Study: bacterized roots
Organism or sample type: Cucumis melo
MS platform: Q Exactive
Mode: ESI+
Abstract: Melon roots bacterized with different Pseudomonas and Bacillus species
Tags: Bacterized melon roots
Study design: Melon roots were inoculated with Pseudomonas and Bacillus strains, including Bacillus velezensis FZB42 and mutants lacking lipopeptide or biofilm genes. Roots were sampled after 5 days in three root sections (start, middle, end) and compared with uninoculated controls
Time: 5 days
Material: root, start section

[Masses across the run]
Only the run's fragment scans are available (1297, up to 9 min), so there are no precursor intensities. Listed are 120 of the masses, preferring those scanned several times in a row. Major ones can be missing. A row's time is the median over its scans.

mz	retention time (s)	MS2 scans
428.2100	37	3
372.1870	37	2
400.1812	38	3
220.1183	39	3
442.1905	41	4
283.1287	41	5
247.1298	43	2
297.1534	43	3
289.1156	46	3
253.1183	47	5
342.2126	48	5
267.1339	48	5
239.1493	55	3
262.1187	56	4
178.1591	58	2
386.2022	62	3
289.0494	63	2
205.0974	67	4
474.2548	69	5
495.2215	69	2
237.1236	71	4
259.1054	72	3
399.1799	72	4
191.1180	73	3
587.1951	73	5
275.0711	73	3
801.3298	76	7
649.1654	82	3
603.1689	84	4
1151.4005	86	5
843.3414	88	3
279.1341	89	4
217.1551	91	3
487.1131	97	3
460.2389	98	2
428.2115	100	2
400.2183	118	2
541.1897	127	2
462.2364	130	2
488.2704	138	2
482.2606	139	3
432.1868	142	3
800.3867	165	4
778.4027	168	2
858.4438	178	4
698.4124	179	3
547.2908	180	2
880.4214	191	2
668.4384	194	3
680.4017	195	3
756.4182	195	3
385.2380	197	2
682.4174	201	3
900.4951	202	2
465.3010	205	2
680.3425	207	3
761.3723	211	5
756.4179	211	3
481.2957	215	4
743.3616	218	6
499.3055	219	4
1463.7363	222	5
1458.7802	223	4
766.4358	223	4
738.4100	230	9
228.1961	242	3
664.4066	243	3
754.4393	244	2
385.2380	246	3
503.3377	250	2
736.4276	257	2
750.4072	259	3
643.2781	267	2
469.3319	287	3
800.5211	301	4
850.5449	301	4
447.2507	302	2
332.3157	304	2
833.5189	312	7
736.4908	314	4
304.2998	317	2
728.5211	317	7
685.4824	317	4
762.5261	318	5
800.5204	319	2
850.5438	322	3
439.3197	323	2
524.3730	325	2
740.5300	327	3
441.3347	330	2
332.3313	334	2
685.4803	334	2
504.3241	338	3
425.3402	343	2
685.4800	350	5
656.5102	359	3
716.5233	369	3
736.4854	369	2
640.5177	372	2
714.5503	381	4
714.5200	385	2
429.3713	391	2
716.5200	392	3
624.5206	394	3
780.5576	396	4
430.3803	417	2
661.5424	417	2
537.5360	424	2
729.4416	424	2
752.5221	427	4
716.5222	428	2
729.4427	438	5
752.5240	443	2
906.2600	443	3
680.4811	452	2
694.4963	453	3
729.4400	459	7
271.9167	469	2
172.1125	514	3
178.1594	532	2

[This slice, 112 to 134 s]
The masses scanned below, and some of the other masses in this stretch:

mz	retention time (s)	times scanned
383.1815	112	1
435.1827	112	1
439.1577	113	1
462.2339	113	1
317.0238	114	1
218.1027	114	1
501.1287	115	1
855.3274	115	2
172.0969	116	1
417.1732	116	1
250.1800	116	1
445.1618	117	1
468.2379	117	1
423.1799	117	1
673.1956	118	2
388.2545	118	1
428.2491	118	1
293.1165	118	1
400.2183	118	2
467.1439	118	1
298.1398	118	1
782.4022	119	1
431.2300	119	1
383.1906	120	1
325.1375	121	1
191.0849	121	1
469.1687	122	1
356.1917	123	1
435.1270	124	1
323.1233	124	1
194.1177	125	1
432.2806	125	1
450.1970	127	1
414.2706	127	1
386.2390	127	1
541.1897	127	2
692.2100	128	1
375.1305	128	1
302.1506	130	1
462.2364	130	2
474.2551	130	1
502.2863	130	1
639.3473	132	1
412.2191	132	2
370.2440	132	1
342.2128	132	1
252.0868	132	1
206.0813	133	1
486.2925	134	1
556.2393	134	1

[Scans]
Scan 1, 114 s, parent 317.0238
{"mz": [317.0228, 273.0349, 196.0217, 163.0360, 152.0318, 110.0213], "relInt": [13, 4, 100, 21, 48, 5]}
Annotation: Best ion formula, uncertain: C9H14N2NaO5S2+. Confidence 0.73. Class: Carboxylic acids and derivatives.
Peak assignments: 317.0228 = precursor; 273.0349 = C8H14N2NaO3S2+ (loss of CO2); 152.0318 = C5H7NNaO3+; 110.0213 = C3H5NNaO2+

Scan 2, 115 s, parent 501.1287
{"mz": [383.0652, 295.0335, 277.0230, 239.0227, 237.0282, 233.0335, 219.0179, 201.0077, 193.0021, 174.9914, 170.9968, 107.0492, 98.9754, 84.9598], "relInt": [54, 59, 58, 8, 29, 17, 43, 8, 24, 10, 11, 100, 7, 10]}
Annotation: Likely metal adduct ion. Confidence 0.53.

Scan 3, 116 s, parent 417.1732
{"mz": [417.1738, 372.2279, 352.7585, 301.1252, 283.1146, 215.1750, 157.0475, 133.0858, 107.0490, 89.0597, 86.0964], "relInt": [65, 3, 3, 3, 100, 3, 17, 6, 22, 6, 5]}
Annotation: Best ion formula, uncertain: C17H30NaO10+. This ion alone may not settle the call. Confidence 0.77.
Peak assignments: 417.1738 = precursor; 283.1146 = C12H20NaO6+; 157.0475 = C5H10NaO4+; 133.0858 = C6H13O3+; 107.0490 = C7H7O+; 89.0597 = C4H9O2+

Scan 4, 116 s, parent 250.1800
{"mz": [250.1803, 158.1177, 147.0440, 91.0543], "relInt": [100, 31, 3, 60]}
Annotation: C15H24NO2+; most likely C15H24NO2 as [M]+. No structure assigned. Confidence 0.83.
Peak assignments: 250.1803 = precursor; 158.1177 = C8H16NO2+ (loss of C7H8); 91.0543 = C7H7+
Chance of each structure: 14% C[N+](C)(CCCCCC(=O)O)Cc1ccccc1 as [M]+ (in silico); 4% 8-(benzylamino)octanoic acid, O=C(O)CCCCCCCNCc1ccccc1 as [M+H]+; 82% not listed

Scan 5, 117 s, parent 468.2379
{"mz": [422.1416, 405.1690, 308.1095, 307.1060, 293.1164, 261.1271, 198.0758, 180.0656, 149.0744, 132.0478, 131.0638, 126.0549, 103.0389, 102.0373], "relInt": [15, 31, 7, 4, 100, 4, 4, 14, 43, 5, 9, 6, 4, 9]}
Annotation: Tentative formulas, best first: C19H38N3O8S+, score 0.53. Under C19H38N3O8S+: assigned ions: 405.1690 C17H29N2O7S+, 308.1095 C10H18N3O8+, 293.1164 C11H21N2O5S+, 198.0758 C9H12NO4+, 180.0656 C9H10NO3+, 149.0744 C5H13N2OS+, 132.0478 C5H10NOS+, 131.0638 C5H11N2S+, 126.0549 C6H8NO2+, 102.0373 C4H8NS+. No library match.

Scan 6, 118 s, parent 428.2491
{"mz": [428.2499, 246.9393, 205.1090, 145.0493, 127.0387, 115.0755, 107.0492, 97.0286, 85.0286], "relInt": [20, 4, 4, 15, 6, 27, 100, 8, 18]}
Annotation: Tentative formulas, best first: C18H38NO10+, score 0.83. If right, neutral C18H34O10, [M+NH4]+. Under C18H38NO10+: assigned product ions: 145.0493 C6H9O4+, 127.0387 C6H7O3+, 115.0755 C6H11O2+, 107.0492 C7H7O+, 97.0286 C5H5O2+, 85.0286 C4H5O2+. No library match.

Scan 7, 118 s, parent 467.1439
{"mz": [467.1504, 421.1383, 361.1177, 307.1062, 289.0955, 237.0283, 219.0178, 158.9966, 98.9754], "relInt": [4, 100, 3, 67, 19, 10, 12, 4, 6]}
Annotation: Likely metal adduct ion. Confidence 0.72.

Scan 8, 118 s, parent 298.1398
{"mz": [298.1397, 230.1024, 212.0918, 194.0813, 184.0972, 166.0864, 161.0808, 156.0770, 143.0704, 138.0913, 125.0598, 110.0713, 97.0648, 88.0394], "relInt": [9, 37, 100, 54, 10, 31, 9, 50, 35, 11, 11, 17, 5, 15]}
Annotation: Formula only (level 4): C13H19N3O5, [M+H]+.
Peak assignments: 298.1397 = precursor; 230.1024 = C10H16NO5+ (loss of C3H4N2); 212.0918 = C10H14NO4+ (loss of C3H6N2O); 194.0813 = C10H12NO3+; 184.0972 = C9H14NO3+; 166.0864 = C9H12NO2+; 161.0808 = C7H13O4+; 156.0770 = C6H10N3O2+; 143.0704 = C7H11O3+; 138.0913 = C8H12NO+; 125.0598 = C7H9O2+; 110.0713 = C5H8N3+; 97.0648 = C6H9O+; 88.0394 = C3H6NO2+

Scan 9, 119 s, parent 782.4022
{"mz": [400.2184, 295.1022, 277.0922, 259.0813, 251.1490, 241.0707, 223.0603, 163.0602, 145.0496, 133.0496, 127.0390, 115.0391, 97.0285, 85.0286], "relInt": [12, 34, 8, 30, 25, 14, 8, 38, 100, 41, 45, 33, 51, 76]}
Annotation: C32H64NO20+; most likely C16H30O10 as [2M+NH4]+. No structure assigned. Confidence 0.90. Class: Fatty Acyls. This ion alone may not settle the call.
Peak assignments: 400.2184 = C16H34NO10+; 295.1022 = C11H19O9+; 277.0922 = C11H17O8+; 259.0813 = C11H15O7+; 251.1490 = C11H23O6+; 241.0707 = C11H13O6+; 223.0603 = C11H11O5+; 163.0602 = C6H11O5+; 145.0496 = C6H9O4+; 133.0496 = C5H9O4+; 127.0390 = C6H7O3+; 115.0391 = C5H7O3+; 97.0285 = C5H5O2+; 85.0286 = C4H5O2+

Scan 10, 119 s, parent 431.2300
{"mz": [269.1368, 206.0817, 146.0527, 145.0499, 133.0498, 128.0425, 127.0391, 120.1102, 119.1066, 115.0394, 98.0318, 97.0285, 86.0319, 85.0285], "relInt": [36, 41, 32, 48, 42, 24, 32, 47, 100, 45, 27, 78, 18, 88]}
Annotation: Best ion formula, uncertain: C17H36NO11+. The selected precursor is its M+1 isotope peak. Confidence 0.89.

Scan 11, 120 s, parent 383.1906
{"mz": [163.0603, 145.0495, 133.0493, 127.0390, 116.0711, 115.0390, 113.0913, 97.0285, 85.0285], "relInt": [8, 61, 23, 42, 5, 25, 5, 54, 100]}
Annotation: Elutes with scan 9, and the two masses fit one molecule, C16H30O10, as [2M+NH4]+ there and [M+H]+ here. The ion is then C16H31O10+.
Peak assignments: 163.0603 = C6H11O5+; 145.0495 = C6H9O4+; 133.0493 = C5H9O4+; 127.0390 = C6H7O3+; 115.0390 = C5H7O3+; 97.0285 = C5H5O2+; 85.0285 = C4H5O2+

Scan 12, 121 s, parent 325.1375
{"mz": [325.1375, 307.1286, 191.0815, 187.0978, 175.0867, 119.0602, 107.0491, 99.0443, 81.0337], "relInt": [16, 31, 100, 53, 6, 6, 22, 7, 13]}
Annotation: Tentatively Quinoxalinedione + 2Methyl +, Cc1cc2[nH]c(=O)c(=O)n(CC(O)C(O)C(O)CO)c2cc1C (C15H20N2O6, [M+H]+). Confidence 0.62.
Peak assignments: 325.1375 = precursor; 307.1286 = C15H19N2O5+ (loss of H2O); 191.0815 = C10H11N2O2+; 175.0867 = C10H11N2O+; 119.0602 = C7H7N2+; 107.0491 = C7H7O+; 99.0443 = C5H7O2+; 81.0337 = C5H5O+

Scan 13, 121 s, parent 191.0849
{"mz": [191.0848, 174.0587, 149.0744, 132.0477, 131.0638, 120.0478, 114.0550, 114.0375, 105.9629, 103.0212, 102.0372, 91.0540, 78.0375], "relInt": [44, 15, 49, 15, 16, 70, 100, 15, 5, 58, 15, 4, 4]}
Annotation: The ion is C7H15N2O2S+. Confidence 1.00. Class: Carboxylic acids and derivatives.
Peak assignments: 191.0848 = precursor; 174.0587 = C7H12NO2S+ (loss of NH3); 149.0744 = C5H13N2OS+ (loss of C2H2O); 132.0477 = C5H10NOS+ (loss of C2H5NO); 131.0638 = C5H11N2S+ (loss of C2H4O2); 120.0478 = C4H10NOS+ (loss of C3H5NO); 114.0550 = C5H8NO2+ (loss of C2H7NS); 114.0375 = C5H8NS+ (loss of C2H7NO2); 103.0212 = C4H7OS+ (loss of C3H8N2O); 102.0372 = C4H8NS+ (loss of C3H7NO2); 78.0375 = C2H8NS+

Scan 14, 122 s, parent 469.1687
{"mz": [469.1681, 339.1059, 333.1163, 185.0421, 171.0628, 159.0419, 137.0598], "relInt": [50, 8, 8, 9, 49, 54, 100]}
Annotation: Likely CCC(C)(O)C(O)C(=O)OCc1ccc(OC2OC(CO)C(O)C(O)C2O)c(OC)c1 or a close isomer (C20H30O11, [M+Na]+). Confidence 0.75. Class: Organooxygen compounds.
Peak assignments: 469.1681 = precursor; 339.1059 = C14H20NaO8+; 333.1163 = C12H22NaO9+; 185.0421 = C6H10NaO5+; 171.0628 = C6H12NaO4+; 159.0419 = C8H8NaO2+; 137.0598 = C8H9O2+
Chance of each structure for C20H30O11 [M+Na]+: 23% CCC(C)(O)C(O)C(=O)OCc1ccc(OC2OC(CO)C(O)C(O)C2O)c(OC)c1; 77% not listed

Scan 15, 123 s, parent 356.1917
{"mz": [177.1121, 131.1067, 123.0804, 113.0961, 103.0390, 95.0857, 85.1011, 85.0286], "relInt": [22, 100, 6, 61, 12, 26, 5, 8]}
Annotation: C14H30NO9+; most likely C14H26O9 as [M+NH4]+. No structure assigned. Confidence 0.98.
Peak assignments: 177.1121 = C8H17O4+; 131.1067 = C7H15O2+; 123.0804 = C8H11O+; 113.0961 = C7H13O+; 103.0390 = C4H7O3+; 95.0857 = C7H11+; 85.1011 = C6H13+; 85.0286 = C4H5O2+

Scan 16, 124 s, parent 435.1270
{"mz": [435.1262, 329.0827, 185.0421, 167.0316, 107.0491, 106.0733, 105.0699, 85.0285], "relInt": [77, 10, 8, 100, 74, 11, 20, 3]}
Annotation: C19H24NaO10+; most likely C19H24O10 as [M+Na]+. No structure assigned. Confidence 0.73.
Peak assignments: 435.1262 = precursor; 185.0421 = C6H10NaO5+; 167.0316 = C6H8NaO4+; 107.0491 = C7H7O+; 105.0699 = C8H9+

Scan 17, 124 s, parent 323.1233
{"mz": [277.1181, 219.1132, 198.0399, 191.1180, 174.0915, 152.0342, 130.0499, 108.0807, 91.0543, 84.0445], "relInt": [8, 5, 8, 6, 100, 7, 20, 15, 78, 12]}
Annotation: Tentative formulas, best first: C15H19N2O6+, score 0.78. If right, neutral C15H18N2O6, [M+H]+. Under C15H19N2O6+: fragment formulas: 277.1181 C14H17N2O4+, 219.1132 C12H15N2O2+, 198.0399 C8H8NO5+, 191.1180 C11H15N2O+, 174.0915 C11H12NO+, 152.0342 C7H6NO3+, 130.0499 C5H8NO3+, 108.0807 C7H10N+, 91.0543 C7H7+, 84.0445 C4H6NO+. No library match.

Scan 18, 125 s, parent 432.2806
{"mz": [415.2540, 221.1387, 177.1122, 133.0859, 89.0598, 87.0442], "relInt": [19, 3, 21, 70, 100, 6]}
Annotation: [M+NH4]+ of C18H38O10, probably Nonaethylene glycol, OCCOCCOCCOCCOCCOCCOCCOCCOCCO. Confidence 0.88. Class: Organooxygen compounds.
Peak assignments: 415.2540 = C18H39O10+ (loss of NH3); 177.1122 = C8H17O4+ from *CCOCCOCCOCCO; 133.0859 = C6H13O3+ from *CCOCCOCCO; 89.0598 = C4H9O2+ from *CCOCCO; 87.0442 = C4H7O2+
Chance of each structure for C18H38O10 [M+NH4]+: 88% Nonaethylene glycol, OCCOCCOCCOCCOCCOCCOCCOCCOCCO; 12% not listed

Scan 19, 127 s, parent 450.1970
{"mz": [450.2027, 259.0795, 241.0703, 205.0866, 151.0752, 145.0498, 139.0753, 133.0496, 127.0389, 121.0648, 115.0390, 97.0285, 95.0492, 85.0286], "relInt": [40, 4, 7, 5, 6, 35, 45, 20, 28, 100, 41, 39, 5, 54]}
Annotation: C19H32NO11+; most likely C19H28O11 as [M+NH4]+. No structure assigned. Confidence 0.99.
Peak assignments: 241.0703 = C11H13O6+; 205.0866 = C12H13O3+; 151.0752 = C9H11O2+; 145.0498 = C6H9O4+; 139.0753 = C8H11O2+; 133.0496 = C5H9O4+; 127.0389 = C6H7O3+; 121.0648 = C8H9O+; 115.0390 = C5H7O3+; 97.0285 = C5H5O2+; 95.0492 = C6H7O+; 85.0286 = C4H5O2+
Chance of each structure for C19H28O11 [M+NH4]+: 7% OCCc1ccc(OC2OC(COC3OCC(O)C(O)C3O)C(O)C(O)C2O)cc1; 4% OCC1OC(OCCc2ccc(O)cc2)C(OC2OCC(O)C(O)C2O)C(O)C1O; 89% not listed

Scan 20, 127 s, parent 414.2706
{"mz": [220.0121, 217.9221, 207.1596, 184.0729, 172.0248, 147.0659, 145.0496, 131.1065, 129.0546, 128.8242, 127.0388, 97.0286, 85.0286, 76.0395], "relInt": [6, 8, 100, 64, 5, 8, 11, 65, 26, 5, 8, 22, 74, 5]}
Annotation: Tentative formulas, best first: C18H40NO9+, score 0.87. If right, neutral C18H36O9, [M+NH4]+. Under C18H40NO9+: peaks explained: 207.1596 C10H23O4+, 172.0248 C6H6NO5+, 147.0659 C6H11O4+, 145.0496 C6H9O4+, 131.1065 C7H15O2+, 129.0546 C6H9O3+, 127.0388 C6H7O3+, 97.0286 C5H5O2+, 85.0286 C4H5O2+. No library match.

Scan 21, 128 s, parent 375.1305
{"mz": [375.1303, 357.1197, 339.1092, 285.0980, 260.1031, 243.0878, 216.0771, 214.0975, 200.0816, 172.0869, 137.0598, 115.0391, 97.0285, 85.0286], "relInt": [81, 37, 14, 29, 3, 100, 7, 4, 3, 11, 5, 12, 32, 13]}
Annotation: C17H19N4O6+; most likely C17H18N4O6 as [M+H]+. No structure assigned. Confidence 0.99. Class: Pteridines and derivatives.
Peak assignments: 375.1303 = precursor; 357.1197 = C17H17N4O5+ (loss of H2O); 339.1092 = C17H15N4O4+ (loss of 2 H2O); 285.0980 = C14H13N4O3+ (loss of C3H6O3); 243.0878 = C12H11N4O2+; 216.0771 = C11H10N3O2+; 214.0975 = C12H12N3O+; 172.0869 = C10H10N3+; 137.0598 = C8H9O2+; 115.0391 = C5H7O3+; 97.0285 = C5H5O2+; 85.0286 = C4H5O2+

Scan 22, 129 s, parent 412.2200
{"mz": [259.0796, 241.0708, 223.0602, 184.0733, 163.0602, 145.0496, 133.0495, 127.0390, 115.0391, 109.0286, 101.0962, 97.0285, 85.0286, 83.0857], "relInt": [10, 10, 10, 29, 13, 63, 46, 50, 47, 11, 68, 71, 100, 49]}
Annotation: C17H30O10, [M+NH4]+: 3-Hexenylvicianoside or an isomer (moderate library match). CCC=CCCOC1OC(COC2OCC(O)C(O)C2O)C(O)C(O)C1O. (Lipids and lipid-like molecules / Fatty Acyls).
Peak assignments: 223.0602 = C11H11O5+; 163.0602 = C6H11O5+; 145.0496 = C6H9O4+; 133.0495 = C5H9O4+; 127.0390 = C6H7O3+; 115.0391 = C5H7O3+; 109.0286 = C6H5O2+; 101.0962 = C6H13O+; 97.0285 = C5H5O2+; 85.0286 = C4H5O2+; 83.0857 = C6H11+

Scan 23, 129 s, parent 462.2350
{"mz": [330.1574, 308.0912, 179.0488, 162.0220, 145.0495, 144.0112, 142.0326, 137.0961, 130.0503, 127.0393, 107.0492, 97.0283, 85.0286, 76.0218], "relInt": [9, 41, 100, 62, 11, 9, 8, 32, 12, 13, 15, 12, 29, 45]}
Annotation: C21H36NO10+; most likely C21H32O10 as [M+NH4]+. No structure assigned. This scan alone may not settle the call. Confidence 0.86.
Peak assignments: 179.0488 = C13H7O+; 145.0495 = C6H9O4+; 137.0961 = C9H13O+; 127.0393 = C6H7O3+; 107.0492 = C7H7O+; 97.0283 = C5H5O2+; 85.0286 = C4H5O2+

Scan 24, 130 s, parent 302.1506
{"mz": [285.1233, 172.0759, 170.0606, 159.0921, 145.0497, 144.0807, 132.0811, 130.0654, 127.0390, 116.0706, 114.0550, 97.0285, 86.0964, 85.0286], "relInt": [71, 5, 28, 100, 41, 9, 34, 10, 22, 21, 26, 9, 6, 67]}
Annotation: Tentative: trp-pro (C16H19N3O3, [M+H]+), O=C(C(N)Cc1c[nH]c2ccccc12)N1CCCC1C(=O)O, or a close isomer. Belongs to Organic acids and derivatives / Carboxylic acids and derivatives.
Peak assignments: 285.1233 = C16H17N2O3+ (loss of NH3); 170.0606 = C11H8NO+; 159.0921 = C10H11N2+; 144.0807 = C10H10N+; 132.0811 = C9H10N+

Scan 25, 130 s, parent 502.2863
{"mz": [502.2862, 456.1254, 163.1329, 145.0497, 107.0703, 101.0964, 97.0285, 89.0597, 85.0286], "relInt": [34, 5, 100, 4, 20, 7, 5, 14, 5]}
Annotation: Best ion formula, uncertain: C21H44NO12+. Confidence 0.68.
Peak assignments: 502.2862 = precursor; 163.1329 = C8H19O3+; 107.0703 = C4H11O3+; 101.0964 = C6H13O+; 97.0285 = C5H5O2+; 89.0597 = C4H9O2+; 85.0286 = C4H5O2+

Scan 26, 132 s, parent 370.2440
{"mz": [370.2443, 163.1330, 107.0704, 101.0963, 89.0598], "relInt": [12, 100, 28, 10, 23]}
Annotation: Tentative formulas, best first: C16H36NO8+, score 0.87. If right, neutral C16H32O8, [M+NH4]+. Under C16H36NO8+: peaks explained: 163.1330 C8H19O3+, 107.0704 C4H11O3+, 101.0963 C6H13O+, 89.0598 C4H9O2+. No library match.

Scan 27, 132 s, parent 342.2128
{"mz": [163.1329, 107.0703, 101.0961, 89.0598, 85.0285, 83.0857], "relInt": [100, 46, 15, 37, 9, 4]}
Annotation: Likely CCCCOCCOCCOC1OC(CO)C(O)C(O)C1O or a close isomer (C14H28O8, [M+NH4]+). Confidence 0.74. Class: Organooxygen compounds.
Peak assignments: 163.1329 = C8H19O3+; 107.0703 = C4H11O3+; 101.0961 = C6H13O+; 89.0598 = C4H9O2+; 85.0285 = C4H5O2+

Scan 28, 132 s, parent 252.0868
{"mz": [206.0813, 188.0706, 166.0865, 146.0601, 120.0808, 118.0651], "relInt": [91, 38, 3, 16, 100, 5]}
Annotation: [M+H]+ of C12H13NO5, probably n-carboxyacetyl-d-phenylalanine, O=C(O)CC(=O)NC(Cc1ccccc1)C(=O)O. Confidence 0.75. Class: Carboxylic acids and derivatives.
Peak assignments: 206.0813 = C11H12NO3+ (loss of CH2O2); 188.0706 = C11H10NO2+ (loss of CH2O2 + H2O); 146.0601 = C9H8NO+; 120.0808 = C8H10N+ phenylalanine immonium; 118.0651 = C8H8N+
Chance of each structure for C12H13NO5 [M+H]+: 75% n-carboxyacetyl-d-phenylalanine, O=C(O)CC(=O)NC(Cc1ccccc1)C(=O)O; 25% not listed

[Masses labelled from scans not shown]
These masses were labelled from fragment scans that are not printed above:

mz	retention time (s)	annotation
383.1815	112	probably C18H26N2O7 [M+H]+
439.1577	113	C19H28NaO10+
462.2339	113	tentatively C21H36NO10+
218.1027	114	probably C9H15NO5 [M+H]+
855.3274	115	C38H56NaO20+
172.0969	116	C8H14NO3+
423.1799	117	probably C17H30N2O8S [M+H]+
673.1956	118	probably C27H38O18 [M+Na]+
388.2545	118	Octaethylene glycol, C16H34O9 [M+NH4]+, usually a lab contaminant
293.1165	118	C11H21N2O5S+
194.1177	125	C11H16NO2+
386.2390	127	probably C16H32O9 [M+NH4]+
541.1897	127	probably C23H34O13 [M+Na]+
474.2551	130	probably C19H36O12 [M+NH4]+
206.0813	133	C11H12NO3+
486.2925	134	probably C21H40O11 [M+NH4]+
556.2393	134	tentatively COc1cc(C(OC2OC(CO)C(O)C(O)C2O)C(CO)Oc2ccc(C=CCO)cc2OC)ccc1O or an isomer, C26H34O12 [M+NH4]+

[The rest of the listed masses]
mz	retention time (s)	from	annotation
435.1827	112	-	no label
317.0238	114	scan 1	tentatively C9H14N2NaO5S2+
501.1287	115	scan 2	probably a metal adduct ion
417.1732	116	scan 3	tentatively C17H30NaO10+
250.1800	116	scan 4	probably C15H24NO2 [M]+
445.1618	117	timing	probably [M+Na]+ of the molecule that gives 423.1799 (C17H30N2O8S)
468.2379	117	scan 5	no label
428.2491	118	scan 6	no label
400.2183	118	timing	probably [M+NH4]+ of the molecule that gives 383.1906 (C16H30O10)
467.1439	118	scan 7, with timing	probably [M+2Na-H]+ of the molecule that gives 423.1799 (C17H30N2O8S)
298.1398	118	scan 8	probably C13H19N3O5 [M+H]+
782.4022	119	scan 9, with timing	probably [2M+NH4]+ of the molecule that gives 383.1906 (C16H30O10)
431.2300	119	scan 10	perhaps an isotope peak of C17H36NO11+
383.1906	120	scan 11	probably C16H30O10 [M+H]+
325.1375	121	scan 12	tentatively Quinoxalinedione + 2Methyl +, C15H20N2O6 [M+H]+
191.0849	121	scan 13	C7H15N2O2S+
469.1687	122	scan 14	likely CCC(C)(O)C(O)C(=O)OCc1ccc(OC2OC(CO)C(O)C(O)C2O)c(OC)c1 or an isomer, C20H30O11 [M+Na]+
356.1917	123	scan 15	probably C14H26O9 [M+NH4]+
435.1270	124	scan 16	probably C19H24O10 [M+Na]+
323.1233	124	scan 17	no label
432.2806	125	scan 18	likely Nonaethylene glycol, C18H38O10 [M+NH4]+, usually a lab contaminant
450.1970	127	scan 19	probably C19H28O11 [M+NH4]+
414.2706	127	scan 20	no label
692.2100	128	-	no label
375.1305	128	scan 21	probably C17H18N4O6 [M+H]+
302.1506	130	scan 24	tentatively trp-pro or an isomer, C16H19N3O3 [M+H]+
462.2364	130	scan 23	probably C21H32O10 [M+NH4]+
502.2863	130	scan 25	tentatively C21H44NO12+
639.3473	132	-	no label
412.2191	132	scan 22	tentatively 3-Hexenylvicianoside or an isomer, C17H30O10 [M+NH4]+
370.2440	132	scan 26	no label
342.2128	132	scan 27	likely CCCCOCCOCCOC1OC(CO)C(O)C(O)C1O or an isomer, C14H28O8 [M+NH4]+, usually a lab contaminant
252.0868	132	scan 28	likely n-carboxyacetyl-d-phenylalanine, C12H13NO5 [M+H]+

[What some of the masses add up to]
- At 117 s, 3 masses probably come from one molecule, C17H30N2O8S: 423.1799 [M+H]+, 445.1618 [M+Na]+ and 467.1439 [M+2Na-H]+.
- At 120 s, 3 masses probably come from one molecule, C16H30O10: 383.1906 [M+H]+, 400.2183 [M+NH4]+ and 782.4022 [2M+NH4]+.